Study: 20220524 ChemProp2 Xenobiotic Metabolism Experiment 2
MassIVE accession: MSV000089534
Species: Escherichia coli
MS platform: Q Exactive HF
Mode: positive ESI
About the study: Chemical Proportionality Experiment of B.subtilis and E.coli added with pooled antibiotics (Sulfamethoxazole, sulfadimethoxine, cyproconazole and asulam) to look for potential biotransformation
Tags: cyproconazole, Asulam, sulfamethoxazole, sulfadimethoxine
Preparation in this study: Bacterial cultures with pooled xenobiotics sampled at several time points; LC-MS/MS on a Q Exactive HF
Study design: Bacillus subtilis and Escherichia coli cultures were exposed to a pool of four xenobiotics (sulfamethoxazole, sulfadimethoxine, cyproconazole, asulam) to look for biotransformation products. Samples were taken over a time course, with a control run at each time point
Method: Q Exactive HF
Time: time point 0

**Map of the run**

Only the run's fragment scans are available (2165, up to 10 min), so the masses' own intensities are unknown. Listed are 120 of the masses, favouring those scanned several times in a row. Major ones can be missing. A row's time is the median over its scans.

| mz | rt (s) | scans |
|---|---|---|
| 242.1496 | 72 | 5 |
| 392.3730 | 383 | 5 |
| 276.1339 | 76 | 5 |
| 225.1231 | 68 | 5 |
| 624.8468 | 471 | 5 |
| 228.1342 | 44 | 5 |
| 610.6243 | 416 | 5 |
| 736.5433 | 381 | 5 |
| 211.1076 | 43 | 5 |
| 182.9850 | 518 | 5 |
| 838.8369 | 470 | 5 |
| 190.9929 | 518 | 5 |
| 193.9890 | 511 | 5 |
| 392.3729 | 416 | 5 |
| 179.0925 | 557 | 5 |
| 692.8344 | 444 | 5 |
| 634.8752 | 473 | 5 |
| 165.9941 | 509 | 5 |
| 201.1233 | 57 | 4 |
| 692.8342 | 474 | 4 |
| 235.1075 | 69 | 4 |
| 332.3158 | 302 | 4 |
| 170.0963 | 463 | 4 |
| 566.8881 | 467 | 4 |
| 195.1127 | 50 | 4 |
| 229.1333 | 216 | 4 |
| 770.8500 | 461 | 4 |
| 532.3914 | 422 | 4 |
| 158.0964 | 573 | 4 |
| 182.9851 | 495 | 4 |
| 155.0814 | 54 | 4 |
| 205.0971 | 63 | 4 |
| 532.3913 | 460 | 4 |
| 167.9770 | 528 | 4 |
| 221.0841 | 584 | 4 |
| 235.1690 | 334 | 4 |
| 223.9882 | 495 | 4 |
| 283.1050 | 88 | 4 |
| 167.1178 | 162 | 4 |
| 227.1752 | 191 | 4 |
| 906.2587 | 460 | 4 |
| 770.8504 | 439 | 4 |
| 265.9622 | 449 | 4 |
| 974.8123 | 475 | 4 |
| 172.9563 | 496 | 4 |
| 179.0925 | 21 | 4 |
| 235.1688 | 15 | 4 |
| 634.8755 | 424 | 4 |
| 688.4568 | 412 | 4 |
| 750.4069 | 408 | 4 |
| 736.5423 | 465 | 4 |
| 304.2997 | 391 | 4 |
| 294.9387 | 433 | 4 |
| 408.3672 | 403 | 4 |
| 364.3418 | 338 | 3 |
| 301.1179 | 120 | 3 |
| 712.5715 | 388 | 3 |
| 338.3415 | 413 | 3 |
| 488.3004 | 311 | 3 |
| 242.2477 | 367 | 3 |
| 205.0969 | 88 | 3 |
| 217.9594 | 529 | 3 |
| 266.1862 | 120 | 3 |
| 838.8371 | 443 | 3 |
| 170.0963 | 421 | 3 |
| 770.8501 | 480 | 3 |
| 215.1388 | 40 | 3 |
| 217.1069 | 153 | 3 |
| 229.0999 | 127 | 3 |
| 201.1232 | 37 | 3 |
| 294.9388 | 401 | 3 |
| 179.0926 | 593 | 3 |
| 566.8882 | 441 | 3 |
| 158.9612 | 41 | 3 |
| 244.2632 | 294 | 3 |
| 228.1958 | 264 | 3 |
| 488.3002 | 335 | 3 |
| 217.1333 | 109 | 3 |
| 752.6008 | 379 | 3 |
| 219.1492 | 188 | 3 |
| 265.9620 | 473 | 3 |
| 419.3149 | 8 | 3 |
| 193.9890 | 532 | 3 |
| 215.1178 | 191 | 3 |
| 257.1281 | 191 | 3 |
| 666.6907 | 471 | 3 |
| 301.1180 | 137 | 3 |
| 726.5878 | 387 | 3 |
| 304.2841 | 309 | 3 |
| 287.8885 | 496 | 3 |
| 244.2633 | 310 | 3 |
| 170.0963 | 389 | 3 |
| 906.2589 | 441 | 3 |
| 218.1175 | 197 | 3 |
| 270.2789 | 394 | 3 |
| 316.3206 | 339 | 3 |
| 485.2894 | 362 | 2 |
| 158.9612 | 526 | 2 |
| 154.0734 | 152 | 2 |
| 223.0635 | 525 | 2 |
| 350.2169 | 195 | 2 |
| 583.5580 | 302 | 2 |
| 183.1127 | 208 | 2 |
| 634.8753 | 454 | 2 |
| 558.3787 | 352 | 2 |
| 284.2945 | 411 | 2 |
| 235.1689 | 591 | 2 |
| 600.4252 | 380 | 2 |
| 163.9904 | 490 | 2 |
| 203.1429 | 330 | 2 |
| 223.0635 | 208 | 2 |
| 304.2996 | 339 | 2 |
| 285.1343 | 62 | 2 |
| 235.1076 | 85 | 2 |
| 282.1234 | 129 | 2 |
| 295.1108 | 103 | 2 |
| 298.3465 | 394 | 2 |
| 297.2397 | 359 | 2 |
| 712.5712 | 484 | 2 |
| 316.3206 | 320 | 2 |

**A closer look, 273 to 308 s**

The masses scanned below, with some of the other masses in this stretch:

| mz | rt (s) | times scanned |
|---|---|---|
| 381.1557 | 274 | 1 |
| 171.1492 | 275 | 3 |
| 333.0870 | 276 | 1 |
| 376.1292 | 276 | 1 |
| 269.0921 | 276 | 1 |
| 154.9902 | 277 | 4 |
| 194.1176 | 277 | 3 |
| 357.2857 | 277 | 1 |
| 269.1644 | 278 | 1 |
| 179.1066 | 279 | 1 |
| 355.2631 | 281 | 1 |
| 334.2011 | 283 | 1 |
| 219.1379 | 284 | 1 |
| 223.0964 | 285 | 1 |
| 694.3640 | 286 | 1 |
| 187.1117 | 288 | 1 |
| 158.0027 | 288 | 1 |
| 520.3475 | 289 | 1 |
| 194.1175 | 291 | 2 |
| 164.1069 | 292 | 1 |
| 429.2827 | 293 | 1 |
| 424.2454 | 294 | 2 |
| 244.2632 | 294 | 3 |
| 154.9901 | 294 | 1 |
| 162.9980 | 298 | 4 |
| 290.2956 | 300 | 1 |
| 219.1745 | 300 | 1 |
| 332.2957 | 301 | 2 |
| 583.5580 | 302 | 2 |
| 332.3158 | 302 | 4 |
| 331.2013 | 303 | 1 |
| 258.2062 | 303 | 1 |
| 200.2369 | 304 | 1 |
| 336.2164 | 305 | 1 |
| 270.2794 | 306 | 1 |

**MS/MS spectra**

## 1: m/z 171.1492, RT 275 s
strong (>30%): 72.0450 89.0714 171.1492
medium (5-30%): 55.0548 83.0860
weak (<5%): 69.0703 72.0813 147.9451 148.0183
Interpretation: C9H19N2O+; most likely C9H18N2O as [M+H]+. No structure assigned.
Ranked candidates for C9H18N2O [M+H]+:
- 3-Cyclohexyl-1,1-dimethylurea, CN(C)C(=O)NC1CCCCC1: 28%
- something else: 72%
Assigned peaks:
- 55.0548 = C4H7+
- 72.0450 = C3H6NO+
- 83.0860 = C6H11+
- 89.0714 = C3H9N2O+
- 171.1492 = precursor

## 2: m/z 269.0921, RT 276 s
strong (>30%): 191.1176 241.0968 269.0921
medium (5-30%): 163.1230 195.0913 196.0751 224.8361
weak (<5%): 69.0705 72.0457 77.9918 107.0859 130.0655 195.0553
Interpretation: Mass differences fit CO to 241.0968.

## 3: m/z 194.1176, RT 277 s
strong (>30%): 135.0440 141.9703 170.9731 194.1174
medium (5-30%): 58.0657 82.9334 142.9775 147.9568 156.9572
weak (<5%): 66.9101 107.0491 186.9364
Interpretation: The ion is C11H16NO2+. This scan alone may not settle the call.

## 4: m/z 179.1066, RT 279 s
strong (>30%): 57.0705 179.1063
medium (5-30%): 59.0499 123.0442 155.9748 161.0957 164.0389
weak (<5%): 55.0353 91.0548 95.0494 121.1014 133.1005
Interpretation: Tentatively 4-tert-Butylbenzoic acid, CC(C)(C)c1ccc(C(=O)O)cc1 (C11H14O2, [M+H]+).
Ranked candidates for C11H14O2 [M+H]+:
- 4-tert-Butylbenzoic acid, CC(C)(C)c1ccc(C(=O)O)cc1: 60%
- something else: 40%
Assigned peaks:
- 57.0705 = C4H9+
- 59.0499 = C3H7O+
- 91.0548 = C7H7+
- 95.0494 = C6H7O+
- 121.1014 = C9H13+
- 123.0442 = C7H7O2+
- 133.1005 = C10H13+
- 161.0957 = C11H13O+
- 179.1063 = precursor

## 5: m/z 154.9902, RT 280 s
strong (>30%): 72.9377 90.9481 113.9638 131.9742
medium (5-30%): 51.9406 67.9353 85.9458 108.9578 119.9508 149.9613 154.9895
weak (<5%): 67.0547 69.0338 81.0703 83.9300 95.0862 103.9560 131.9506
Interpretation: Likely inorganic or metal-containing ion.

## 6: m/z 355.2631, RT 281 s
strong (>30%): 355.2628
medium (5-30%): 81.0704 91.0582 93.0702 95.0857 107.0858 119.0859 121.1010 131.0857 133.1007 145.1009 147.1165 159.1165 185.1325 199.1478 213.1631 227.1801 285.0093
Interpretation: C24H35O2+; most likely C24H38O4 as [M+H-2H2O]+. No structure assigned.
Ranked candidates for C24H38O4 [M+H-2H2O]+:
- Apocholic acid, CC(CCC(=O)O)C1CCC2=C3CCC4CC(O)CCC4(C)C3CC(O)C21C: 19%
- CC(CCC(=O)O)C1CCC2C3C(O)CC4CCC=CC4(C)C3CC(O)C12C: 6%
- something else: 75%
Assigned peaks:
- 81.0704 = C6H9+
- 93.0702 = C7H9+
- 95.0857 = C7H11+
- 107.0858 = C8H11+
- 119.0859 = C9H11+
- 121.1010 = C9H13+
- 131.0857 = C10H11+
- 133.1007 = C10H13+
- 145.1009 = C11H13+
- 147.1165 = C11H15+
- 159.1165 = C12H15+
- 185.1325 = C14H17+
- 199.1478 = C15H19+
- 213.1631 = C16H21+
- 227.1801 = C17H23+
- 355.2628 = precursor

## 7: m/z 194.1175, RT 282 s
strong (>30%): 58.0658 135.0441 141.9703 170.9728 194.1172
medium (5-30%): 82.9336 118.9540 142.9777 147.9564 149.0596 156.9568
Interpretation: The ion is C11H16NO2+. This scan alone may not settle the call.

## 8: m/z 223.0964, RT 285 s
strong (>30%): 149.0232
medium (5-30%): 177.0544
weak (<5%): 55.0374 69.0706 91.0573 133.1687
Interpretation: [M+H]+ of C12H14O4, probably Diethyl phthalate, CCOC(=O)c1ccccc1C(=O)OCC.
Ranked candidates for C12H14O4 [M+H]+:
- Diethyl phthalate, CCOC(=O)c1ccccc1C(=O)OCC: 84%
- something else: 16%
Assigned peaks:
- 149.0232 = C8H5O3+
- 177.0544 = C10H9O3+

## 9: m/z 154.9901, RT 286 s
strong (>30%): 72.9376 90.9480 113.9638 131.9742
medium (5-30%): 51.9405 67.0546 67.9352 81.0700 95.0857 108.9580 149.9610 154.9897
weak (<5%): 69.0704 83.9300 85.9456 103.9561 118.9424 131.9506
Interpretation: Likely inorganic or metal-containing ion.

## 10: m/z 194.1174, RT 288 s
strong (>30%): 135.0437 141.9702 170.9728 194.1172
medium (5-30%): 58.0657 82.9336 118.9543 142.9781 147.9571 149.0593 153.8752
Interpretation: The ion is C11H16NO2+. This scan alone may not settle the call.

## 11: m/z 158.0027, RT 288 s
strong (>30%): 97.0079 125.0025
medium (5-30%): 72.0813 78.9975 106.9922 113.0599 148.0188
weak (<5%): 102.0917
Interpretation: Unassigned.

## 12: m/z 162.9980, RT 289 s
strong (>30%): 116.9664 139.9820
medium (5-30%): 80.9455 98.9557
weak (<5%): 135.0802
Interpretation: Likely inorganic or metal-containing ion.

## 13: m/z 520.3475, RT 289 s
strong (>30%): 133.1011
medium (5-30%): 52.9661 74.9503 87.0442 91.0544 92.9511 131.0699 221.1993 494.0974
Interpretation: Best ion formula, uncertain: C26H50NO9+.
Assigned peaks:
- 87.0442 = C4H7O2+
- 91.0544 = C7H7+
- 131.0699 = C6H11O3+
- 133.1011 = C10H13+

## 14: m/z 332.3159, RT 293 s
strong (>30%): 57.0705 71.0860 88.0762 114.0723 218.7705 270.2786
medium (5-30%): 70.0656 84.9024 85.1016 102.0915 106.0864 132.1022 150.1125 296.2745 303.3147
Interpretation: Small ions: 150.1125 C6H16NO3+, 132.1022 C6H14NO2+, 106.0864 C4H12NO2+, 102.0915 C5H12NO+, 85.1016 C6H13+, 71.0860 C5H11+, 70.0656 C4H8N+.

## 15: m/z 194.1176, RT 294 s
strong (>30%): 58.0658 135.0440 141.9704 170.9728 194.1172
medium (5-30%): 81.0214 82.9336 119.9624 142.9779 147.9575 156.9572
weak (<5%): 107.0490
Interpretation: The ion is C11H16NO2+. This scan alone may not settle the call.

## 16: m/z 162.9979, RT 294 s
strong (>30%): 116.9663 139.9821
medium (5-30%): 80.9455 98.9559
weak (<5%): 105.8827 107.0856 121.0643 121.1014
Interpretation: Likely inorganic or metal-containing ion.

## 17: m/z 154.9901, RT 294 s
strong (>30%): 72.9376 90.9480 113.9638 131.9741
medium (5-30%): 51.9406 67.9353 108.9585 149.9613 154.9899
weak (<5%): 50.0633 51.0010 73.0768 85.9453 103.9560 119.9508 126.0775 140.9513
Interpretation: Likely inorganic or metal-containing ion.

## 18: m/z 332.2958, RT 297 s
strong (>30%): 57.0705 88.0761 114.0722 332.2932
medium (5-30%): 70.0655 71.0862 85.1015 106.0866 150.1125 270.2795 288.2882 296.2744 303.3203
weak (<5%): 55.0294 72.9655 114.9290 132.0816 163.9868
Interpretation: Mass differences fit 2 H2O to 296.2744. Small ions: 106.0866 C4H12NO2+, 88.0761 C4H10NO+, 85.1015 C6H13+, 70.0655 C4H8N+.

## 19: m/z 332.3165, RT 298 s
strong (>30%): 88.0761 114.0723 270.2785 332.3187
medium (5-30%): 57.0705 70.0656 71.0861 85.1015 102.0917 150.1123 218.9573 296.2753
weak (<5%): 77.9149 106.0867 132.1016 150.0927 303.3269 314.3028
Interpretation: Small ions: 150.1123 C6H16NO3+, 102.0917 C5H12NO+, 88.0761 C4H10NO+, 85.1015 C6H13+, 70.0656 C4H8N+.

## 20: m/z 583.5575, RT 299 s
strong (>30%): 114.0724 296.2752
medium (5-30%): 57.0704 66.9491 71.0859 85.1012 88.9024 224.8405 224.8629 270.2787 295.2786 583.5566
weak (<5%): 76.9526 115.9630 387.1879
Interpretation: Small ions: 85.1012 C6H13+, 71.0859 C5H11+, 57.0704 C4H9+.

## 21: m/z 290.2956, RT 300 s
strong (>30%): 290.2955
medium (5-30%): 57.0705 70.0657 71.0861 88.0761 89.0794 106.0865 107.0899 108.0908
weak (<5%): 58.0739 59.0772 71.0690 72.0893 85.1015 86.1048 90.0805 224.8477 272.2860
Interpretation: Small ions: 88.0761 C4H10NO+, 85.1015 C6H13+.

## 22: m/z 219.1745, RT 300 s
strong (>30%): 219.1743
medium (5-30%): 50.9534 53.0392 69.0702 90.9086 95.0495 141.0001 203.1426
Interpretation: C15H23O+; most likely C15H22O as [M+H]+. No structure assigned.
Assigned peaks:
- 53.0392 = C4H5+
- 69.0702 = C5H9+
- 95.0495 = C6H7O+
- 203.1426 = C14H19O+
- 219.1743 = precursor

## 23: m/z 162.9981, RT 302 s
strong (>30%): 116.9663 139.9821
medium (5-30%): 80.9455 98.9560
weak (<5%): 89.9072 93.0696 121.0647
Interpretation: Likely inorganic or metal-containing ion.

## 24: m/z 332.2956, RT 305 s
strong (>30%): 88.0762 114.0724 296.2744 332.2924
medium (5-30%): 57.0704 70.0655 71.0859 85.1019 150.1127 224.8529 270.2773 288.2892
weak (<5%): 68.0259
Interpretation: Mass differences fit 2 H2O to 296.2744. Small ions: 88.0762 C4H10NO+, 71.0859 C5H11+, 70.0655 C4H8N+, 57.0704 C4H9+.

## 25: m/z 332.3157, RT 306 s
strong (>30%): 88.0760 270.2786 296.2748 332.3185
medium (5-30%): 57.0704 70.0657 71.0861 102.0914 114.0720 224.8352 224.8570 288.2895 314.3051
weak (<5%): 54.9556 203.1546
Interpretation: Small ions: 102.0914 C5H12NO+, 88.0760 C4H10NO+, 70.0657 C4H8N+.

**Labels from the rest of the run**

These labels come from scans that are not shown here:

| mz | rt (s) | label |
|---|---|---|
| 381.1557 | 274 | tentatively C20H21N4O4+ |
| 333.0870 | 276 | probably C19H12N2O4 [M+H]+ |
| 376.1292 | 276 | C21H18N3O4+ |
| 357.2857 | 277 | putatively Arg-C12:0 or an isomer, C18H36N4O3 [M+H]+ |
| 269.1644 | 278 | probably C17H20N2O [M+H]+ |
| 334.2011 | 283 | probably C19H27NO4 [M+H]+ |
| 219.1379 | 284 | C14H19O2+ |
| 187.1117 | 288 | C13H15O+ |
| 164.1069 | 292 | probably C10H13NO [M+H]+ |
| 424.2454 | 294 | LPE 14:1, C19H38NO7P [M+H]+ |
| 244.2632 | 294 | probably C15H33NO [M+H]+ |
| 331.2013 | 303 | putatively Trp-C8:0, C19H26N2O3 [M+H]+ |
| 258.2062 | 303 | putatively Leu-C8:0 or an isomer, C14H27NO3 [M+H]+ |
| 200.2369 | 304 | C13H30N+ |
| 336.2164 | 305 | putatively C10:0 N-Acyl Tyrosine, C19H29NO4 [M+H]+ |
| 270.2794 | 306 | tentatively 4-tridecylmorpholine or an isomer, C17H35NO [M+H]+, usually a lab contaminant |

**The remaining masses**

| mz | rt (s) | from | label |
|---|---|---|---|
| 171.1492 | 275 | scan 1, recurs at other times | probably C9H18N2O [M+H]+ (perhaps background, or a peak's tail) |
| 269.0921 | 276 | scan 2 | not assigned |
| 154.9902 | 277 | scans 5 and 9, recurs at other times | probably an inorganic or metal-containing ion (perhaps background, or a peak's tail) |
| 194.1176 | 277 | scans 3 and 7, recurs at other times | probably C11H16NO2+ (perhaps background, or a peak's tail) |
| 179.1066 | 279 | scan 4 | tentatively 4-tert-Butylbenzoic acid, C11H14O2 [M+H]+ |
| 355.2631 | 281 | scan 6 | probably C24H38O4 [M+H-2H2O]+ |
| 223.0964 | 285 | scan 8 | likely Diethyl phthalate, C12H14O4 [M+H]+, usually a lab contaminant |
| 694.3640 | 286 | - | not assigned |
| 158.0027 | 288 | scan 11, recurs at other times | not assigned (perhaps background, or a peak's tail) |
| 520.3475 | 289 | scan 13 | tentatively C26H50NO9+ |
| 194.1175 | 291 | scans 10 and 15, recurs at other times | probably C11H16NO2+ (perhaps background, or a peak's tail) |
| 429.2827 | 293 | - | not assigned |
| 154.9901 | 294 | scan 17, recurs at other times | probably an inorganic or metal-containing ion (perhaps background, or a peak's tail) |
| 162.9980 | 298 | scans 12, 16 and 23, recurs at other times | probably an inorganic or metal-containing ion (perhaps background, or a peak's tail) |
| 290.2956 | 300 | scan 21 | not assigned |
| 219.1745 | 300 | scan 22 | probably C15H22O [M+H]+ |
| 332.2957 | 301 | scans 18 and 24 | not assigned |
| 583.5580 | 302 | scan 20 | not assigned |
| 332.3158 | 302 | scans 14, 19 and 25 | not assigned |